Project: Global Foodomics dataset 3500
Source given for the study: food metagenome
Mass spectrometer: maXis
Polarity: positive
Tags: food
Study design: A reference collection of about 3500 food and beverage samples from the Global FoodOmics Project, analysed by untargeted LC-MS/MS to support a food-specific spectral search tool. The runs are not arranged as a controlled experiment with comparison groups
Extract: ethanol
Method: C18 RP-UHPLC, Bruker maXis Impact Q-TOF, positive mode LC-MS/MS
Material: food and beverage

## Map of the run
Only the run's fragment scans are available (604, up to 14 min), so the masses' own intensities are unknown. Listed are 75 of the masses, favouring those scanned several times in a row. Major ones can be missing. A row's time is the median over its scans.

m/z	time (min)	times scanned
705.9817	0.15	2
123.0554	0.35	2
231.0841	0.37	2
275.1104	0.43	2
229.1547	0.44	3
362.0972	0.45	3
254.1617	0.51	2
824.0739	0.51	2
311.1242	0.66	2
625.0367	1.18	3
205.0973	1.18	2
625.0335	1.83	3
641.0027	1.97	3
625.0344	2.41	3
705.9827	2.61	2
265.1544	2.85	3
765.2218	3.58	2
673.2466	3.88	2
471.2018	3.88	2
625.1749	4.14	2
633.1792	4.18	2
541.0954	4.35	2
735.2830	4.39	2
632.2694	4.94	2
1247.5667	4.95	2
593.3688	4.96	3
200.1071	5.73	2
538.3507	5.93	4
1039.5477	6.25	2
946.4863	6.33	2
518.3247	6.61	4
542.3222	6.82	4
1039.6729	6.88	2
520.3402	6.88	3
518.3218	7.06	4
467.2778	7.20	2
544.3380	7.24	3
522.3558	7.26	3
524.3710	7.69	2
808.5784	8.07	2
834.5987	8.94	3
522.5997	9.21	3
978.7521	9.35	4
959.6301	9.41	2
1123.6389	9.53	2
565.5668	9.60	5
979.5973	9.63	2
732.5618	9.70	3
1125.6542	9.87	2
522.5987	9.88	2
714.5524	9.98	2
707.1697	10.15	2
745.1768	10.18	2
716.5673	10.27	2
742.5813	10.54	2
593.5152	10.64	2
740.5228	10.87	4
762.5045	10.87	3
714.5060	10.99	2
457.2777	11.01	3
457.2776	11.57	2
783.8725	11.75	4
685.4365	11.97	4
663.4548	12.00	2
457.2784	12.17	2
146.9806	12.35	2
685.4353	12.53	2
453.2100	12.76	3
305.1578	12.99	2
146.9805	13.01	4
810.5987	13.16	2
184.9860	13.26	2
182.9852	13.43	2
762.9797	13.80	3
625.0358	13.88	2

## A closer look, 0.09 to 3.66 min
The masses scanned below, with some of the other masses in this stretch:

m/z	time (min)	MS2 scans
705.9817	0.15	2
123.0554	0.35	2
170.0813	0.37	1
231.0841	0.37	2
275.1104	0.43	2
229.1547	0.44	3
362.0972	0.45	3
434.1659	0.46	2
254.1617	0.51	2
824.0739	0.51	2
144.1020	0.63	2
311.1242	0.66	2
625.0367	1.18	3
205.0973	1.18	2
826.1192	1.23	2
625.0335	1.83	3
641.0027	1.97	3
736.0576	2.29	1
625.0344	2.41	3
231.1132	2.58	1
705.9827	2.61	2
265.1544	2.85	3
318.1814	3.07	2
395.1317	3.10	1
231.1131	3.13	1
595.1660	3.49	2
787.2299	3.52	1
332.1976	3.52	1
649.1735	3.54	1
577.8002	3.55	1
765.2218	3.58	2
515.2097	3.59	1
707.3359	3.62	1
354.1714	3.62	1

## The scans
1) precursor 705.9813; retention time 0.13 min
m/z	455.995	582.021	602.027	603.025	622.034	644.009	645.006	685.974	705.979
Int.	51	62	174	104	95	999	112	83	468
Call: Formula C19H22FNO20S2 ([M+K]+), rings plus double bonds: 9. No structure assigned.

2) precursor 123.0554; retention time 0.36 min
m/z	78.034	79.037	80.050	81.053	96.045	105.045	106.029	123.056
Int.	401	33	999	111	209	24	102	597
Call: Best structure, with high confidence: Nicotinamide, NC(=O)c1cccnc1 (C6H6N2O, [M+H]+). (p = 0.91). Class: Pyridines and derivatives.
Candidates for C6H6N2O [M+H]+, with the chance of each:
  0.91 Nicotinamide, NC(=O)c1cccnc1
  0.09 other

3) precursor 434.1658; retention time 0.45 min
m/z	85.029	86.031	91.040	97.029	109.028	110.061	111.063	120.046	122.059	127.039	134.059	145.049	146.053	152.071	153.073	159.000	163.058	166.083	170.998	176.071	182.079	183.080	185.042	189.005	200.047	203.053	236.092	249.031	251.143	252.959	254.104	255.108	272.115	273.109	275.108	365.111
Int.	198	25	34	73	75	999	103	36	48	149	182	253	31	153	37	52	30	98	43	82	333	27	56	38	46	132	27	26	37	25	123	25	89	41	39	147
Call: Assigned ions: 145.049 C6H9O4+, 110.061 C6H8NO+, 85.029 C4H5O2+. Likely formula C18H27NO11 ([M+H]+, ion C18H28NO11+). (p = 0.98)

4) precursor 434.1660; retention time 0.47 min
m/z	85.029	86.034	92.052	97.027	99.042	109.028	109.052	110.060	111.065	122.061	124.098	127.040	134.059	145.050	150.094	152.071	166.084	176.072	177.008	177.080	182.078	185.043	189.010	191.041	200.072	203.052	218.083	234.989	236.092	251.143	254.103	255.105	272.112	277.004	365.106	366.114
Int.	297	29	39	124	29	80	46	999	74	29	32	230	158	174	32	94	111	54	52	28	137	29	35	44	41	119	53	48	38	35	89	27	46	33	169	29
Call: Likely formula C18H27NO11 ([M+H]+, ion C18H28NO11+). (p = 0.98)

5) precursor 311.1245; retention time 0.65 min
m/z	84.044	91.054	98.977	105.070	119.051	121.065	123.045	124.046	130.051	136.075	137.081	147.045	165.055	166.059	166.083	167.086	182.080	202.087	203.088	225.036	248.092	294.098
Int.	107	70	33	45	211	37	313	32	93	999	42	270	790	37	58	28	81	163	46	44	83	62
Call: Level 2: Glutamyltyrosine | C14H18N2O6 | [M+H]+ | NC(CCC(O)=NC(Cc1ccc(O)cc1)C(=O)O)C(=O)O

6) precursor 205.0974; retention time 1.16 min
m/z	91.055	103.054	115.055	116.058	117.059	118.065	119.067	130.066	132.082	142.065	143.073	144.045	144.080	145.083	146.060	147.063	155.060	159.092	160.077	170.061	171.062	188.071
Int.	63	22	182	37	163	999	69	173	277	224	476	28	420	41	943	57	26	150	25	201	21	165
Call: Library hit: Tryptophan; C11H12N2O2; [M+H]+; NC(Cc1c[nH]c2ccccc12)C(=O)O.

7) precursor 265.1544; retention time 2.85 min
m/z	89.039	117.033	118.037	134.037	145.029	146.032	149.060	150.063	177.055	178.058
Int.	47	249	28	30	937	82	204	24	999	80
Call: Diagnostic: 177.055 feruloyl acylium. [M+H]+ of Feruloylputrescine (C14H20N2O3); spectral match. COc1cc(C=CC(=O)NCCCCN)ccc1O

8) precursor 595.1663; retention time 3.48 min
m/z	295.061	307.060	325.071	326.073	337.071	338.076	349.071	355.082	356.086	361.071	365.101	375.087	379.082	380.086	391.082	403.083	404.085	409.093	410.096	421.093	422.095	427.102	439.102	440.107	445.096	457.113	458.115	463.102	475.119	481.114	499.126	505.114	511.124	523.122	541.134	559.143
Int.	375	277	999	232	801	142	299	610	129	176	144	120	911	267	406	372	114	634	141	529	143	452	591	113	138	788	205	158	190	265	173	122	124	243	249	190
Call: [M+H]+ of Vicenin 2 (C27H30O15); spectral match. O=c1cc(-c2ccc(O)cc2)oc2c(C3OC(CO)C(O)C(O)C3O)c(O)c(C3OC(CO)C(O)C(O)C3O)c(O)c12 Could also be 5,7-dihydroxy-3-(4-hydroxyphenyl)-6,8-bis[3,4,5-trihydroxy-6-(hydroxymethyl)oxan-2-yl]chromen-4-one (O=c1c(-c2ccc(O)cc2)coc2c(C3OC(CO)C(O)C(O)C3O)c(O)c(C3OC(CO)C(O)C(O)C3O)c(O)c12). Compound class: Flavonoids.

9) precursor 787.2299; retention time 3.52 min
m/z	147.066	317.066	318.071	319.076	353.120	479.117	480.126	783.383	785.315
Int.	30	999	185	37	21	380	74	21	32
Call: Ion formula C34H43O21+; adduct and structure open. (p = 1.00).
Candidates, with the chance of each:
  0.12 COc1cc(-c2oc3cc(OC4OC(COC5OC(C)C(O)C(O)C5O)C(O)C(O)C4O)cc(O)c3c(=O)c2OC2OC(CO)C(O)C(O)C2O)ccc1O as [M+H]+
  0.08 COc1cc(-c2oc3cc(OC4OC(CO)C(O)C(O)C4O)cc(O)c3c(=O)c2OC2OC(COC3OC(C)C(O)C(O)C3O)C(O)C(O)C2O)ccc1O as [M+H]+
  0.07 COc1ccc(-c2oc3cc(OC4OC(CO)C(O)C(O)C4O)cc(O)c3c(=O)c2OC2OC(COC3OC(C)C(O)C(O)C3O)C(O)C(O)C2O)cc1O as [M+H]+
  0.07 COc1cc(-c2[o+]c3cc(O)cc(OC4OC(CO)C(O)C(O)C4O)c3cc2OC2OC(COC3OC(C)C(O)C(O)C3O)C(O)C(O)C2O)cc(O)c1O as [M]+
  0.66 other

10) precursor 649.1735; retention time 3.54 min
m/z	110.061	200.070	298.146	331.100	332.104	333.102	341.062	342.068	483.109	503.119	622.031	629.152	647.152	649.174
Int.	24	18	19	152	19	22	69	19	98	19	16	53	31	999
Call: Ion formula C28H34NaO16+; adduct and structure open. This ion alone may not settle the call.

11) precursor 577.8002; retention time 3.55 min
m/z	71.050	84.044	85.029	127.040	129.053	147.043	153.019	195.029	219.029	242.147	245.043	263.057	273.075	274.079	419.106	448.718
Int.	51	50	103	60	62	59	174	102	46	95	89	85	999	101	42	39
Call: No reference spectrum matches. Formula: undetermined. Small ions: 127.040 C6H7O3+, 71.050 C4H7O+.

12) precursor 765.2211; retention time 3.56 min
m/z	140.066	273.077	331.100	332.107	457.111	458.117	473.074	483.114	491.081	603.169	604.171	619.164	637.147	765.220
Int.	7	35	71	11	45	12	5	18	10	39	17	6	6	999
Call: Tentatively CC1OC(OC2C(Oc3cc(O)c4c(c3)OC(c3ccc(OC5OC(CO)C(O)C(O)C5O)cc3)CC4=O)OC(CO)C(O)C2O)C(O)C(O)C1O or a related isomer (C33H42O19, [M+Na]+). (p = 0.51). Class: Flavonoids.
Candidates for C33H42O19 [M+Na]+, with the chance of each:
  0.08 CC1OC(OC2C(Oc3cc(O)c4c(c3)OC(c3ccc(OC5OC(CO)C(O)C(O)C5O)cc3)CC4=O)OC(CO)C(O)C2O)C(O)C(O)C1O
  0.05 CC1OC(OCC2OC(Oc3cc(O)c4c(c3)OC(c3ccc(OC5OC(CO)C(O)C(O)C5O)cc3)CC4=O)C(O)C(O)C2O)C(O)C(O)C1O
  0.87 other

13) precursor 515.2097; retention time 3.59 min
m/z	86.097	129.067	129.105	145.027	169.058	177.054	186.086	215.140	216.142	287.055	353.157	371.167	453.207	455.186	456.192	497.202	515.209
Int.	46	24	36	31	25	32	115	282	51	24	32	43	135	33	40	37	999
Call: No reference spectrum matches. Formula: undetermined. Losses from the precursor: C6H10O5 to 353.157. Small ions: 129.067 C5H9N2O2+.

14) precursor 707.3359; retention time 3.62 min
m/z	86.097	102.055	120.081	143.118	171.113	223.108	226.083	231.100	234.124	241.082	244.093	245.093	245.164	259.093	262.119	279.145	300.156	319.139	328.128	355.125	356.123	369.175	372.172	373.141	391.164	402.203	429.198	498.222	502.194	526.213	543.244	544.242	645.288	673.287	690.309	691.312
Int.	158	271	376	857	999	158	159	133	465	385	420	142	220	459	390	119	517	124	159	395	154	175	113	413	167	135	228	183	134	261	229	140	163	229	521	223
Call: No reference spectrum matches. Candidate ion formulas, none certain: C30H51N4O15+ 0.60. Assuming C30H51N4O15+: fragments: 690.309 C30H48N3O15+, 171.113 C8H15N2O2+, 143.118 C7H15N2O+. Losses from the precursor: NH3 to 690.309.

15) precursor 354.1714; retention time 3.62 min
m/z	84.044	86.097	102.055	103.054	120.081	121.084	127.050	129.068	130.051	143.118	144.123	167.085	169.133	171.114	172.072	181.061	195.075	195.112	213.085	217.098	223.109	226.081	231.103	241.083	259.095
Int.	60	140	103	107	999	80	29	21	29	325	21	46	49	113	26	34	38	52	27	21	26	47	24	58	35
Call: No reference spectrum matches. Formula: undetermined. Small ions: 143.118 C7H15N2O+, 120.081 C8H10N+, 103.054 C8H7+, 102.055 C4H8NO2+, 86.097 C5H12N+. Often a marker: 120.081 (phenylalanine immonium); isomers are possible.

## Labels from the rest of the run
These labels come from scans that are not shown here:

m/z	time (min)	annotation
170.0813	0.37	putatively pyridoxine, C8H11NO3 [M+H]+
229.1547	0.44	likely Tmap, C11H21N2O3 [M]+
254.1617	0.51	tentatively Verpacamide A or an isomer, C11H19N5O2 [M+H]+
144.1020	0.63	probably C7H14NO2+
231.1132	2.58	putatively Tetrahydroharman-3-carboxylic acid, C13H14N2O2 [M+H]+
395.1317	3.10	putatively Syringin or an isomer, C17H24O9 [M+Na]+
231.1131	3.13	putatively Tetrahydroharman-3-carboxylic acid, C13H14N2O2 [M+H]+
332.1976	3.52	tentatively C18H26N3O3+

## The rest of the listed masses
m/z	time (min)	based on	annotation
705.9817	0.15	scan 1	probably C19H22FNO20S2 [M+K]+
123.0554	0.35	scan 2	Nicotinamide, C6H6N2O [M+H]+
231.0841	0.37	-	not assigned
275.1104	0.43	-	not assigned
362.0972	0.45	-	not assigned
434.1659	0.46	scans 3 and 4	probably C18H27NO11 [M+H]+
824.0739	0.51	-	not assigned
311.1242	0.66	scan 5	putatively Glutamyltyrosine, C14H18N2O6 [M+H]+
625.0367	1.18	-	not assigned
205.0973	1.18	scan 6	putatively Tryptophan, C11H12N2O2 [M+H]+
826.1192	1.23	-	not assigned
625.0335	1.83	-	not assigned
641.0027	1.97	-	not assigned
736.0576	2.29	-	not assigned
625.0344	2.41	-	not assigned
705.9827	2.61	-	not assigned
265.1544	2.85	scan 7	putatively Feruloylputrescine, C14H20N2O3 [M+H]+
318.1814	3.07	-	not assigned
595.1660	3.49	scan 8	putatively Vicenin 2 or an isomer, C27H30O15 [M+H]+
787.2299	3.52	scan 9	C34H43O21+
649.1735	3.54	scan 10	probably C28H34NaO16+
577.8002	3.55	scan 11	not assigned
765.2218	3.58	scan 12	tentatively CC1OC(OC2C(Oc3cc(O)c4c(c3)OC(c3ccc(OC5OC(CO)C(O)C(O)C5O)cc3)CC4=O)OC(CO)C(O)C2O)C(O)C(O)C1O or an isomer, C33H42O19 [M+Na]+
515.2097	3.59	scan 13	not assigned
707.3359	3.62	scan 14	not assigned
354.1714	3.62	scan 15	not assigned